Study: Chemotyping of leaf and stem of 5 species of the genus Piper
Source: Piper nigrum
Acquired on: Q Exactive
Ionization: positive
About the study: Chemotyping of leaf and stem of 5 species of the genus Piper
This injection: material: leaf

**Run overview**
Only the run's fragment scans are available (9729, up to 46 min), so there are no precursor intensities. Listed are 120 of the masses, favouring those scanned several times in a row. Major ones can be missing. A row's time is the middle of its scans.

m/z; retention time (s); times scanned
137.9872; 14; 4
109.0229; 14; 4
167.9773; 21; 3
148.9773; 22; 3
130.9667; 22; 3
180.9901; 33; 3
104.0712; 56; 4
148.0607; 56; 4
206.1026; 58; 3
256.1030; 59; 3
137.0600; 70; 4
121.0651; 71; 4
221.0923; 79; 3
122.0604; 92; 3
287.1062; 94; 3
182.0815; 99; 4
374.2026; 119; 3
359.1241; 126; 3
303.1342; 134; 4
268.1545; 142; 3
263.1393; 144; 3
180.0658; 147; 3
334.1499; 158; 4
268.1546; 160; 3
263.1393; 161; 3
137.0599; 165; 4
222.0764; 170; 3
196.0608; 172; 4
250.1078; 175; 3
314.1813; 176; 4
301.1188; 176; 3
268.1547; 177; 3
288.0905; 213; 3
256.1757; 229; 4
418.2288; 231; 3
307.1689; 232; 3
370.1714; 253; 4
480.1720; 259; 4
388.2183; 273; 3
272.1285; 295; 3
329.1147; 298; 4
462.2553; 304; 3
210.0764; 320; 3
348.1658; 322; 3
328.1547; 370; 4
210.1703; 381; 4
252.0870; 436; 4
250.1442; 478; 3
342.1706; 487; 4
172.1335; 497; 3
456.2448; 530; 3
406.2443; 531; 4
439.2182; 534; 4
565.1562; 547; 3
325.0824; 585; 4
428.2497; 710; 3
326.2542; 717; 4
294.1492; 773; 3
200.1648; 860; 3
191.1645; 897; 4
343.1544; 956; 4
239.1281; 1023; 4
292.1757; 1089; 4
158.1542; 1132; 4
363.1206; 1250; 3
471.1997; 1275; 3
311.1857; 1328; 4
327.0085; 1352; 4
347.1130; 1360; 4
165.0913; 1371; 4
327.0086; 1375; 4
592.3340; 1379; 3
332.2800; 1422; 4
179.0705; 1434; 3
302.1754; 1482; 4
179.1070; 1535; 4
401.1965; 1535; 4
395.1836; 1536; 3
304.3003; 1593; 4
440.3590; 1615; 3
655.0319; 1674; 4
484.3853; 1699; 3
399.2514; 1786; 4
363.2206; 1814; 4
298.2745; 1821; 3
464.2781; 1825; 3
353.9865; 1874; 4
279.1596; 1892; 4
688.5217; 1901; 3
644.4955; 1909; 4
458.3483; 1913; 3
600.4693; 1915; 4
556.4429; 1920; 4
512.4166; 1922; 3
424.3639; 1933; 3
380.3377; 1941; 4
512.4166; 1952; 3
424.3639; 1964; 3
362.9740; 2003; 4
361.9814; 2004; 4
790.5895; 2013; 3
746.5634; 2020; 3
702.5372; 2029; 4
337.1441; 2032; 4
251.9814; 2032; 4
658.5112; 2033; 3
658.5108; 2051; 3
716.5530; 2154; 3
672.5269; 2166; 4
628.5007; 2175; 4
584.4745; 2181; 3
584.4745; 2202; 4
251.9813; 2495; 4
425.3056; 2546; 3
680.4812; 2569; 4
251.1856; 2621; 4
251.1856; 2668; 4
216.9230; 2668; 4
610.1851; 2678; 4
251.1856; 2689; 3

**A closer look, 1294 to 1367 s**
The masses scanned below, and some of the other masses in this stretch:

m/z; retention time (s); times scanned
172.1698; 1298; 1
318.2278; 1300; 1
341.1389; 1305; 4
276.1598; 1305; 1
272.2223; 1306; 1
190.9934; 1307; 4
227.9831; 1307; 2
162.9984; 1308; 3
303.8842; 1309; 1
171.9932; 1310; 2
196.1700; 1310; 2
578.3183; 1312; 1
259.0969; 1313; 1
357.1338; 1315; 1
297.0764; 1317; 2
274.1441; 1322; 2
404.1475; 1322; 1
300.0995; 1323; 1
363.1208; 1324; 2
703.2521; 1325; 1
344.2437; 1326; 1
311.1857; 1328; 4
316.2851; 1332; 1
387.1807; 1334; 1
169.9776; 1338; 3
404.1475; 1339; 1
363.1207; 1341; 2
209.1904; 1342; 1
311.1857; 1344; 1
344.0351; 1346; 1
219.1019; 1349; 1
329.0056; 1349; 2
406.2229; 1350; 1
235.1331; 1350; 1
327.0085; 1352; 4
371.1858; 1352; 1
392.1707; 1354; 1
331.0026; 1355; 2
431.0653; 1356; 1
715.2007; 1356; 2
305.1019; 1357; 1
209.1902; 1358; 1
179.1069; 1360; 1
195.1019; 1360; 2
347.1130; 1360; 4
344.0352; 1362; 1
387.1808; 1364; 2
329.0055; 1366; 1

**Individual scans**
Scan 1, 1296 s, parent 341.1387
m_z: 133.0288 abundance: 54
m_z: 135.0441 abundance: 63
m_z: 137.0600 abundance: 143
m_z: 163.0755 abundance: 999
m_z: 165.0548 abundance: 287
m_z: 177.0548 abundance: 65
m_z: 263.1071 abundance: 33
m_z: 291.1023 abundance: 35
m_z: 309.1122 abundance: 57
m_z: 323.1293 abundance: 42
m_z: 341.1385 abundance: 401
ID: The ion is C20H21O5+. (p = 1.00).
Annotated peaks:
  133.0288 = C8H5O2+
  135.0441 = C8H7O2+
  137.0600 = C8H9O2+
  163.0755 = C10H11O2+ loss of C10H10O3
  165.0548 = C9H9O3+ loss of C11H12O2
  177.0548 = C10H9O3+ loss of C10H12O2
  309.1122 = C19H17O4+ loss of CH4O
  323.1293 = C20H19O4+ loss of H2O
  341.1385 = C20H21O5+ precursor

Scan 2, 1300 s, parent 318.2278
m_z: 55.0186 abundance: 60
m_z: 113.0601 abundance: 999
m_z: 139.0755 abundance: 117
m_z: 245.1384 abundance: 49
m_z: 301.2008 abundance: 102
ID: Tentative composition C16H32NO5+. (p = 0.85).
Annotated peaks:
  55.0186 = C3H3O+
  113.0601 = C6H9O2+
  139.0755 = C8H11O2+
  245.1384 = C12H21O5+ loss of C4H11N
  301.2008 = C16H29O5+ loss of NH3

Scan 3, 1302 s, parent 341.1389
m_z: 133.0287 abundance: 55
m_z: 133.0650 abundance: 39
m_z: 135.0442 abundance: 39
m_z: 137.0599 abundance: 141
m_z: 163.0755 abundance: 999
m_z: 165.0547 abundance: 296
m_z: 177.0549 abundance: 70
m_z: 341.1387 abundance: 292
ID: The ion is C20H21O5+. (p = 1.00).
Annotated peaks:
  133.0287 = C8H5O2+
  137.0599 = C8H9O2+
  163.0755 = C10H11O2+ loss of C10H10O3
  165.0547 = C9H9O3+ loss of C11H12O2
  177.0549 = C10H9O3+ loss of C10H12O2
  341.1387 = C20H21O5+ precursor

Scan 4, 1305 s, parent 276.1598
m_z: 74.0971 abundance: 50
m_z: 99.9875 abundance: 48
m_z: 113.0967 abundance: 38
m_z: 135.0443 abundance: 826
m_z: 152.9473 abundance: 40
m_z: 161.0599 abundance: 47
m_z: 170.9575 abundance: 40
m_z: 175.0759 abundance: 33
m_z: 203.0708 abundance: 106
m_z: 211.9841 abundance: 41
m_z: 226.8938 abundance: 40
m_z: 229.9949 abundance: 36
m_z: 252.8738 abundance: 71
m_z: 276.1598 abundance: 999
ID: The ion is C16H22NO3+. (p = 0.99). Likely class: Benzodioxoles.
Annotated peaks:
  74.0971 = C4H12N+
  113.0967 = C7H13O+ loss of C9H9NO2
  135.0443 = C8H7O2+ loss of C8H15NO
  161.0599 = C10H9O2+ loss of C6H13NO
  203.0708 = C12H11O3+ loss of C4H11N
  276.1598 = C16H22NO3+ precursor

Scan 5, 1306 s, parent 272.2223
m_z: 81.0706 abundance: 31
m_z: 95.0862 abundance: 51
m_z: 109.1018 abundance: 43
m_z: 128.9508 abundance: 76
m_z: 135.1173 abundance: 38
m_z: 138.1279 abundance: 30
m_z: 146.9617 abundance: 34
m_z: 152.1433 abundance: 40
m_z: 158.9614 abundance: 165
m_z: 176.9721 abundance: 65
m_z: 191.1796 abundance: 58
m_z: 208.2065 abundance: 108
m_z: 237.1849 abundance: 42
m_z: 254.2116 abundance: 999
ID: Ion C15H30NO3+, likely [M+H]+ of C15H29NO3; structure open. (p = 0.95).
Structure candidates for C15H29NO3 [M+H]+, most likely first:
  15-amino-15-oxopentadecanoic acid, NC(=O)CCCCCCCCCCCCCC(=O)O (in silico) 16%
  something else 84%
Annotated peaks:
  95.0862 = C7H11+ loss of C8H19NO3
  109.1018 = C8H13+ loss of C7H17NO3
  191.1796 = C14H23+
  208.2065 = C14H26N+ loss of CH2O2 + H2O
  237.1849 = C15H25O2+ loss of H2O + NH3
  254.2116 = C15H28NO2+ loss of H2O

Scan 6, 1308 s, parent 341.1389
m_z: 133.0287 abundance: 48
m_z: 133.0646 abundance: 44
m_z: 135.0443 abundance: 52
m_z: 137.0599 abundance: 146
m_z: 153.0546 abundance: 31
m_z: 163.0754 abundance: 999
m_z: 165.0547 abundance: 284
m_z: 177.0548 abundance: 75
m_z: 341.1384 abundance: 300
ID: The ion is C20H21O5+. (p = 1.00).
Annotated peaks:
  133.0287 = C8H5O2+
  133.0646 = C9H9O+
  135.0443 = C8H7O2+
  137.0599 = C8H9O2+
  163.0754 = C10H11O2+ loss of C10H10O3
  165.0547 = C9H9O3+ loss of C11H12O2
  177.0548 = C10H9O3+ loss of C10H12O2
  341.1384 = C20H21O5+ precursor

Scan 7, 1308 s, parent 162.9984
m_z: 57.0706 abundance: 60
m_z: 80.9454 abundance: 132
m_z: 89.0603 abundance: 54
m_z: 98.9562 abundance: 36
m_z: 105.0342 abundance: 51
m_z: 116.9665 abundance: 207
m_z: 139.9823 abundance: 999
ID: Likely inorganic or metal-containing ion. (p = 0.80)

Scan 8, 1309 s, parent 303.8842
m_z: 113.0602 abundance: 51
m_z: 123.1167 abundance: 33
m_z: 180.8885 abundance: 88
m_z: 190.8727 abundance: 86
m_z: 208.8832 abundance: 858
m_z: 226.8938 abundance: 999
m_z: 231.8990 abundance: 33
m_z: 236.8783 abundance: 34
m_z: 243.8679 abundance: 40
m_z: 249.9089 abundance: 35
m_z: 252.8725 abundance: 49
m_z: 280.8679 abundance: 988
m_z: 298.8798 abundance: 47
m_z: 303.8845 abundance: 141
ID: Likely inorganic or metal-containing ion. (p = 0.80)

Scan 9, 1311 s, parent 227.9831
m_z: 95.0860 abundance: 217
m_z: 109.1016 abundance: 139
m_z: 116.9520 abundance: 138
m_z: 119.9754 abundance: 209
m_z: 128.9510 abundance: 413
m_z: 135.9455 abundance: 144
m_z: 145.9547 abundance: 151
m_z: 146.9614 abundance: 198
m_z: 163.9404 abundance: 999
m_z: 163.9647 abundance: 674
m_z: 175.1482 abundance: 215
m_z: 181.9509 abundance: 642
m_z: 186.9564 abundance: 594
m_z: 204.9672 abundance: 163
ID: Likely iron adduct ion: FeC6H8N2O4+. (p = 0.90)

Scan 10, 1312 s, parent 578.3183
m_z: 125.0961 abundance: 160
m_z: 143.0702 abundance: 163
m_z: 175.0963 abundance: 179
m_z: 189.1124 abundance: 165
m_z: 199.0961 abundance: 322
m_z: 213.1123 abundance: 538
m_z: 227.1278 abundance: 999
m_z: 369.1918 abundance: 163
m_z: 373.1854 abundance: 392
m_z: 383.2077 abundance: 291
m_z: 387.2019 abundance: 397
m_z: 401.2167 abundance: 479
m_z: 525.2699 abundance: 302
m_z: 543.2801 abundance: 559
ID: Tentative composition C27H48NO12+.
Annotated peaks:
  125.0961 = C8H13O+
  143.0702 = C7H11O3+
  175.0963 = C8H15O4+
  189.1124 = C9H17O4+
  199.0961 = C10H15O4+
  213.1123 = C11H17O4+
  227.1278 = C12H19O4+
  369.1918 = C19H29O7+
  373.1854 = C18H29O8+
  383.2077 = C20H31O7+ loss of C7H17NO5
  387.2019 = C19H31O8+ loss of C8H17NO4
  401.2167 = C20H33O8+ loss of C7H15NO4
  525.2699 = C27H41O10+ loss of 2 H2O + NH3
  543.2801 = C27H43O11+ loss of H2O + NH3

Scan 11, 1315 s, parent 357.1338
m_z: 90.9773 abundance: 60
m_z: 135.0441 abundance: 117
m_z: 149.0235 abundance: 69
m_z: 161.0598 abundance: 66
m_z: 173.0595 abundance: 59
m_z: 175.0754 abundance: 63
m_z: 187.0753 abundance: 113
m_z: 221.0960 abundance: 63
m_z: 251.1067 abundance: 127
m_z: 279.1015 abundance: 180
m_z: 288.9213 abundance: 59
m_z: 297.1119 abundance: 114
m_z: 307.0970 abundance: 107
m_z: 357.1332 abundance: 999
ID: The ion is C20H21O6+. (p = 0.99).
Annotated peaks:
  135.0441 = C8H7O2+
  149.0235 = C8H5O3+
  161.0598 = C10H9O2+ loss of C10H12O4
  173.0595 = C11H9O2+ loss of C9H12O4
  175.0754 = C11H11O2+ loss of C9H10O4
  187.0753 = C12H11O2+ loss of C8H10O4
  221.0960 = C16H13O+ loss of C4H8O5
  251.1067 = C17H15O2+ loss of C3H6O4
  279.1015 = C18H15O3+ loss of C2H6O3
  297.1119 = C18H17O4+ loss of C2H4O2
  307.0970 = C19H15O4+
  357.1332 = C20H21O6+ precursor

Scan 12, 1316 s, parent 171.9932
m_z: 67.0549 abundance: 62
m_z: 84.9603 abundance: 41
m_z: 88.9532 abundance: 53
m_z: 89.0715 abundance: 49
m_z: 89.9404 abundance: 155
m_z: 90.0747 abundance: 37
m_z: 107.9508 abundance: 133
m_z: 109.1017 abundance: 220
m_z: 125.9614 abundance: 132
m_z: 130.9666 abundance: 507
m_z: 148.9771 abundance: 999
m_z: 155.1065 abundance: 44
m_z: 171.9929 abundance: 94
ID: Likely iron adduct ion: FeC4H8N2O2+. (p = 0.95)

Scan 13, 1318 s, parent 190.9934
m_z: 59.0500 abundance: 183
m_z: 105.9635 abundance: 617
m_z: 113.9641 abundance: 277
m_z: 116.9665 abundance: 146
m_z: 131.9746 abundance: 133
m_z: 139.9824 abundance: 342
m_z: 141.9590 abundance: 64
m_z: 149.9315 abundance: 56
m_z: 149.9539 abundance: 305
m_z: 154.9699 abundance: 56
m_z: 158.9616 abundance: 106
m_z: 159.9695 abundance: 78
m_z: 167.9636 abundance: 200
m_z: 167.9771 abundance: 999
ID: Likely inorganic or metal-containing ion. (p = 0.80)

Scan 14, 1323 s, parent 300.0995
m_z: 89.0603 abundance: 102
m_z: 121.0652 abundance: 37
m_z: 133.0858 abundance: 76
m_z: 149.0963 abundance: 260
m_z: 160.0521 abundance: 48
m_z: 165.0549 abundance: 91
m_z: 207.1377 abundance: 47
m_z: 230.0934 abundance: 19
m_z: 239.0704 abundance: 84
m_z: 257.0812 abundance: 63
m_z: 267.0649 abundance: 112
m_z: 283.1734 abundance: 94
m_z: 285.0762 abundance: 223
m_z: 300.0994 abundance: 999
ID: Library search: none. Formula: undetermined. Low-mass fragments fit 149.0963 C10H13O+, 133.0858 C6H13O3+, 121.0652 C8H9O+, 89.0603 C4H9O2+.

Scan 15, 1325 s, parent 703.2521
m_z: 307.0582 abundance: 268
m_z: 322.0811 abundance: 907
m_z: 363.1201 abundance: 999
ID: [2M+Na]+ of C20H20O5; a weak lead is Burchellin, C=CCC12C=C(OC)C(=O)C=C1OC(c1ccc3c(c1)OCO3)C2C or something close to it. Another ion of the same compound would help confirm this. (p = 0.55).
Annotated peaks:
  307.0582 = C16H12NaO5+
  322.0811 = C17H15NaO5+•
  363.1201 = C20H20NaO5+

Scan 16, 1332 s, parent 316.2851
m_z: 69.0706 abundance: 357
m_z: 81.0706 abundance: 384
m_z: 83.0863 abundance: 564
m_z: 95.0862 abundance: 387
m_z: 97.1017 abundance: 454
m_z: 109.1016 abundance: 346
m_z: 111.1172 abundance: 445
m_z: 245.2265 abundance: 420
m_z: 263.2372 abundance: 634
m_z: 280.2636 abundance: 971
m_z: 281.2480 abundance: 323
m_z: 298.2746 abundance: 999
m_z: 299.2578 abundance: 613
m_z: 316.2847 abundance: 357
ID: The ion is C18H38NO3+. (p = 1.00).
Annotated peaks:
  69.0706 = C5H9+
  81.0706 = C6H9+
  83.0863 = C6H11+
  95.0862 = C7H11+
  97.1017 = C7H13+
  109.1016 = C8H13+
  111.1172 = C8H15+
  245.2265 = C18H29+
  263.2372 = C18H31O+ loss of 2 H2O + NH3
  280.2636 = C18H34NO+ loss of 2 H2O
  281.2480 = C18H33O2+ loss of H2O + NH3
  298.2746 = C18H36NO2+ loss of H2O
  299.2578 = C18H35O3+ loss of NH3
  316.2847 = C18H38NO3+ precursor

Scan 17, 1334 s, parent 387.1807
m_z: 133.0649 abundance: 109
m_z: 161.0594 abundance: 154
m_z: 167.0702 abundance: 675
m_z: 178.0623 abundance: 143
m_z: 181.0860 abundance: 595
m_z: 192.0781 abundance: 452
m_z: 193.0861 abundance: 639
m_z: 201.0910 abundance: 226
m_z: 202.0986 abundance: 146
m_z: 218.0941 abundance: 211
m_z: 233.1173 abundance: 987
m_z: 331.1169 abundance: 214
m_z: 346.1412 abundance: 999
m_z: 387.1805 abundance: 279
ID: Ion C22H27O6+, likely [M+H]+ of C22H26O6; structure open. (p = 0.81).
Annotated peaks:
  133.0649 = C9H9O+
  161.0594 = C10H9O2+
  167.0702 = C9H11O3+
  178.0623 = C10H10O3+•
  181.0860 = C10H13O3+
  192.0781 = C11H12O3+•
  193.0861 = C11H13O3+ loss of C11H14O3
  201.0910 = C13H13O2+ loss of C9H14O4
  202.0986 = C13H14O2+•
  218.0941 = C13H14O3+•
  233.1173 = C14H17O3+ loss of C8H10O3
  346.1412 = C19H22O6+•
  387.1805 = C22H27O6+ precursor

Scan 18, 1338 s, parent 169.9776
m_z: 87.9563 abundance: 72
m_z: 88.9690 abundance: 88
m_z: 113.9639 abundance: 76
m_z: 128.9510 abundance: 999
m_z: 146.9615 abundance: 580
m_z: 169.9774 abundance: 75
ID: Likely inorganic or metal-containing ion. (p = 0.80)

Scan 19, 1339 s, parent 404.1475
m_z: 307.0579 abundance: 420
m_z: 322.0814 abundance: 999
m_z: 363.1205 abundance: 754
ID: Tentative composition C22H23NNaO5+. Another ion of the same compound would help confirm this. (p = 0.90).
Annotated peaks:
  307.0579 = C16H12NaO5+ loss of C6H11N
  322.0814 = C17H15NaO5+•
  363.1205 = C20H20NaO5+ loss of C2H3N

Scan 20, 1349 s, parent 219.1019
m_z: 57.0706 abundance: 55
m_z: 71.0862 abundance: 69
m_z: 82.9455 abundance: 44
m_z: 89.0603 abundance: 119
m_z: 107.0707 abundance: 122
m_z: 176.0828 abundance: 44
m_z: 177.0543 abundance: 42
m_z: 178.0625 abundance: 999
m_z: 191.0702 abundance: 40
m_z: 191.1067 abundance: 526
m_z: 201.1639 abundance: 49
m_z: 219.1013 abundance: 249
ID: The ion is C13H15O3+. (p = 0.99).
Annotated peaks:
  57.0706 = C4H9+ loss of C9H6O3
  71.0862 = C5H11+ loss of C8H4O3
  177.0543 = C10H9O3+ loss of C3H6
  178.0625 = C10H10O3+•
  191.1067 = C12H15O2+ loss of CO
  219.1013 = C13H15O3+ precursor

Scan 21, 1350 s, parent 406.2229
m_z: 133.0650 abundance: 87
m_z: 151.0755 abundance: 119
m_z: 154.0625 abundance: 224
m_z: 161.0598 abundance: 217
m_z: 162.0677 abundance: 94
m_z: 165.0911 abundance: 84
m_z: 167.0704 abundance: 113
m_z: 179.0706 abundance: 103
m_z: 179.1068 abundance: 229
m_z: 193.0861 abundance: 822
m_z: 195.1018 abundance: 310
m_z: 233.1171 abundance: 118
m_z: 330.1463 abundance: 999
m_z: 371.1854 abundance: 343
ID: [M+NH4]+ of C22H28O6; a weak lead is C=CCc1cc(OC)c(OC(C)C(O)c2ccc(OC)c(OC)c2)c(OC)c1 or something close to it. (p = 0.50).
Annotated peaks:
  133.0650 = C9H9O+
  151.0755 = C9H11O2+
  154.0625 = C8H10O3+•
  161.0598 = C10H9O2+
  165.0911 = C10H13O2+
  167.0704 = C9H11O3+
  179.0706 = C10H11O3+
  179.1068 = C11H15O2+
  193.0861 = C11H13O3+
  195.1018 = C11H15O3+
  233.1171 = C14H17O3+ loss of C8H15NO3
  330.1463 = C19H22O5+•
  371.1854 = C22H27O5+ loss of H2O + NH3

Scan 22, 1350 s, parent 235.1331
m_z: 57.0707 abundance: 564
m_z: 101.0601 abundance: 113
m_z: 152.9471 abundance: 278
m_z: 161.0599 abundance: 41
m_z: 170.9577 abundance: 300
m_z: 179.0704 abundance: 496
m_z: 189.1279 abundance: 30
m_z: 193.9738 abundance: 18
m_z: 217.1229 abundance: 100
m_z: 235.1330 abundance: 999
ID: Ion C14H19O3+, likely [M+H]+ of C14H18O3; structure open. (p = 0.71).
Annotated peaks:
  57.0707 = C4H9+ loss of C10H10O3
  101.0601 = C5H9O2+ loss of C9H10O
  161.0599 = C10H9O2+ loss of C4H10O
  179.0704 = C10H11O3+ loss of C4H8
  189.1279 = C13H17O+ loss of CH2O2
  217.1229 = C14H17O2+ loss of H2O
  235.1330 = C14H19O3+ precursor

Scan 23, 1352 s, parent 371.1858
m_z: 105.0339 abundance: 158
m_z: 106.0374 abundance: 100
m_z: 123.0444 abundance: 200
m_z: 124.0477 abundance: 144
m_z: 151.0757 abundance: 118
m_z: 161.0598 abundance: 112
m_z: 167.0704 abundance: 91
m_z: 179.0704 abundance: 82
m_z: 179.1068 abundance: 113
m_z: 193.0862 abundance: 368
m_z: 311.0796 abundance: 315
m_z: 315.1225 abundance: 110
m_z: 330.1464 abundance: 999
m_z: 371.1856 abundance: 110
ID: Ion C22H27O5+, likely [M+H]+ of C22H26O5; structure open. (p = 0.77).
Annotated peaks:
  105.0339 = C7H5O+
  123.0444 = C7H7O2+
  151.0757 = C9H11O2+
  161.0598 = C10H9O2+
  167.0704 = C9H11O3+
  179.0704 = C10H11O3+ loss of C12H16O2
  179.1068 = C11H15O2+ loss of C11H12O3
  193.0862 = C11H13O3+ loss of C11H14O2
  315.1225 = C18H19O5+ loss of C4H8
  330.1464 = C19H22O5+•
  371.1856 = C22H27O5+ precursor

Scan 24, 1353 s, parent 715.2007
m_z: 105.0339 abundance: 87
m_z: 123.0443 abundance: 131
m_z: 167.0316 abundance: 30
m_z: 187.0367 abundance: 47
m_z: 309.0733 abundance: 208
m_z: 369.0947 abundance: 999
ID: Tentative composition C36H36NaO14+. (p = 0.82). Likely class: Benzene and substituted derivatives.
Annotated peaks:
  105.0339 = C7H5O+
  123.0443 = C7H7O2+
  187.0367 = C9H8NaO3+
  309.0733 = C16H14NaO5+
  369.0947 = C18H18NaO7+

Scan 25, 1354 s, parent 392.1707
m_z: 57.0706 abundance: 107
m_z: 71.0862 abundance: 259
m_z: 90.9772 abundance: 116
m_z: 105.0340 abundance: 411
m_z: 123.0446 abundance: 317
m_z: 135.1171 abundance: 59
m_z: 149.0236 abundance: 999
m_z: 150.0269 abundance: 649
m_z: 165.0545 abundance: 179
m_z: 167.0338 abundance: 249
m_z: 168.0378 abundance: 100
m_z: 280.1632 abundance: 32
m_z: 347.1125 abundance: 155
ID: Tentative composition C20H26NO7+. The call may need more than this one scan. (p = 0.59).
Annotated peaks:
  57.0706 = C4H9+
  71.0862 = C5H11+
  105.0340 = C7H5O+
  123.0446 = C7H7O2+
  135.1171 = C10H15+
  149.0236 = C8H5O3+
  165.0545 = C9H9O3+
  167.0338 = C8H7O4+
  347.1125 = C18H19O7+ loss of C2H7N

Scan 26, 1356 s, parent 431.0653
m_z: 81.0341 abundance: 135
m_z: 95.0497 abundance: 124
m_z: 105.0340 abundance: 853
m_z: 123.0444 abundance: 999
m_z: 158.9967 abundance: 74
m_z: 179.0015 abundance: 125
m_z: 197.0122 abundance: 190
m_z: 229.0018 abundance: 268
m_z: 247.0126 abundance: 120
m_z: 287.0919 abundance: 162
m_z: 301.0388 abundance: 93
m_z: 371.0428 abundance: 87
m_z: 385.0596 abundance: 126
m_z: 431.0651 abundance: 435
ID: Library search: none. Formula candidates: C20H16ClN2O7+ 0.23. Losses from the precursor: CH2O2 to 385.0596. Low-mass fragments fit 123.0444 C7H7O2+, 95.0497 C6H7O+, 81.0341 C5H5O+.

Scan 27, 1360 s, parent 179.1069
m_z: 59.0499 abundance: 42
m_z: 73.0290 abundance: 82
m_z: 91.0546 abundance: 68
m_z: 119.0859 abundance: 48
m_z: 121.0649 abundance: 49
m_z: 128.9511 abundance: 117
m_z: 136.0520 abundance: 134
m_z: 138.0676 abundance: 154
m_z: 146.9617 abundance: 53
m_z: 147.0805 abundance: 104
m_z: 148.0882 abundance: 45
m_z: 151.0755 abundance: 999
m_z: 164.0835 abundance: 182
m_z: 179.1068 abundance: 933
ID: The ion is C11H15O2+. (p = 1.00). Likely class: Benzene and substituted derivatives.
Structure candidates, most likely first:
  Methyl isoeugenol, CC=Cc1ccc(OC)c(OC)c1 as [M+H]+ 15%
  1-(3,4-dimethoxyphenyl)propan-2-ol, COc1ccc(CC(C)O)cc1OC as [M+H-H2O]+ 12%
  something else 73%
Annotated peaks:
  59.0499 = C3H7O+ loss of C8H8O
  73.0290 = C3H5O2+ loss of C8H10
  91.0546 = C7H7+ loss of C4H8O2
  119.0859 = C9H11+ loss of C2H4O2
  121.0649 = C8H9O+ loss of C3H6O
  136.0520 = C8H8O2+•
  138.0676 = C8H10O2+•
  147.0805 = C10H11O+ loss of CH4O
  151.0755 = C9H11O2+ loss of C2H4
  164.0835 = C10H12O2+•
  179.1068 = C11H15O2+ precursor

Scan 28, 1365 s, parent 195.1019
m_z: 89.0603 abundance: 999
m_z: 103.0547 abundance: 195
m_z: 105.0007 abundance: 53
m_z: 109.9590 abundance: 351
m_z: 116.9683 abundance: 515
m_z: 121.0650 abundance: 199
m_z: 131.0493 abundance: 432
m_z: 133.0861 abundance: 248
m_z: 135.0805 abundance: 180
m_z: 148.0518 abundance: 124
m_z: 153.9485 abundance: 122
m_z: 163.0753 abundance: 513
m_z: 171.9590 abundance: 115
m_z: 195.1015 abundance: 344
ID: Ion C11H15O3+, likely [M+H]+ of C11H14O3; structure open. (p = 0.89).
Structure candidates for C11H14O3 [M+H]+, most likely first:
  2,6-Dimethoxy-4-(1-propenyl)phenol, CC=Cc1cc(OC)c(O)c(OC)c1 33%
  2,3-dimethoxy-5-[(E)-prop-1-enyl]phenol, CC=Cc1cc(O)c(OC)c(OC)c1 6%
  3,4-dihydro-5-methoxy-2-methyl-2H-1-benzopyran-4-ol, COC1CC(C)Oc2cccc(O)c21 5%
  something else 56%
Annotated peaks:
  103.0547 = C8H7+ loss of C3H8O3
  121.0650 = C8H9O+ loss of C3H6O2
  131.0493 = C9H7O+
  135.0805 = C9H11O+ loss of C2H4O2
  148.0518 = C9H8O2+•
  163.0753 = C10H11O2+ loss of CH4O
  195.1015 = C11H15O3+ precursor

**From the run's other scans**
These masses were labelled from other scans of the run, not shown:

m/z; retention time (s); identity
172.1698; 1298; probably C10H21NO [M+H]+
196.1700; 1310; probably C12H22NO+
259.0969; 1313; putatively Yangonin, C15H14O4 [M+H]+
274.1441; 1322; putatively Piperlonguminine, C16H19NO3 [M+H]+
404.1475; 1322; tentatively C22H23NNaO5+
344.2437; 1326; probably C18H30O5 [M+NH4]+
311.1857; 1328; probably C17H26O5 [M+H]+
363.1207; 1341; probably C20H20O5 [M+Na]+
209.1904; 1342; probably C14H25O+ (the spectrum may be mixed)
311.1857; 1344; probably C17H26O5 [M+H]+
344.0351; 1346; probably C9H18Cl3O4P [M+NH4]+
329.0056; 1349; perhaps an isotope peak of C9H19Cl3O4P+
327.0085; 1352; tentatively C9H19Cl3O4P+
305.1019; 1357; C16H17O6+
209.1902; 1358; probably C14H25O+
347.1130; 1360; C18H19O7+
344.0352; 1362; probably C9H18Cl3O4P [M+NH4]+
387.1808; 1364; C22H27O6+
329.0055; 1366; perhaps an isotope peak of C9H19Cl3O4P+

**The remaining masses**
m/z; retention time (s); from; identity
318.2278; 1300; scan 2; tentatively C16H32NO5+
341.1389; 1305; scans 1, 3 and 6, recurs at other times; C20H21O5+ (perhaps background, or a peak's tail)
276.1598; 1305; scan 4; C16H22NO3+
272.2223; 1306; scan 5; probably C15H29NO3 [M+H]+
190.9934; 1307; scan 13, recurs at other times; probably an inorganic or metal-containing ion (perhaps background, or a peak's tail)
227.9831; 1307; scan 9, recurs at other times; probably an iron adduct ion (perhaps background, or a peak's tail)
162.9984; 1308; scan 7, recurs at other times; probably an inorganic or metal-containing ion (perhaps background, or a peak's tail)
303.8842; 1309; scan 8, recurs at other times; probably an inorganic or metal-containing ion (perhaps background, or a peak's tail)
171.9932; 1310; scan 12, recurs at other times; probably an iron adduct ion (perhaps background, or a peak's tail)
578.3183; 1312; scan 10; tentatively C27H48NO12+
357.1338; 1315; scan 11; C20H21O6+
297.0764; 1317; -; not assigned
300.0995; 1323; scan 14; not assigned
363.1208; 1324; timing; probably [M+Na]+ of the molecule that gives 703.2521 (tentatively Burchellin or an isomer)
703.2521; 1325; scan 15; tentatively Burchellin or an isomer, C20H20O5 [2M+Na]+
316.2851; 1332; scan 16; C18H38NO3+
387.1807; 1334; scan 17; probably C22H26O6 [M+H]+
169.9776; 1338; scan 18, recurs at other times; probably an inorganic or metal-containing ion (perhaps background, or a peak's tail)
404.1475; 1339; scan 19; tentatively C22H23NNaO5+
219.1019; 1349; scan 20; C13H15O3+
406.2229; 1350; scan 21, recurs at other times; tentatively C=CCc1cc(OC)c(OC(C)C(O)c2ccc(OC)c(OC)c2)c(OC)c1 or an isomer, C22H28O6 [M+NH4]+ (perhaps background, or a peak's tail)
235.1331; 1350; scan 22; probably C14H18O3 [M+H]+
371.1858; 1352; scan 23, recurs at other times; probably C22H26O5 [M+H]+ (perhaps background, or a peak's tail)
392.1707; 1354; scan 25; tentatively C20H26NO7+
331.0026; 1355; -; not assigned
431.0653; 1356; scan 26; not assigned
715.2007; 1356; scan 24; tentatively C36H36NaO14+
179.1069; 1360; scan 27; C11H15O2+
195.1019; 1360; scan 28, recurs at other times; probably C11H14O3 [M+H]+ (perhaps background, or a peak's tail)

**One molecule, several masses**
- At 1325 s, 2 masses probably come from one molecule, tentatively Burchellin or an isomer (C20H20O5): 703.2521 [2M+Na]+ and 363.1208 [M+Na]+.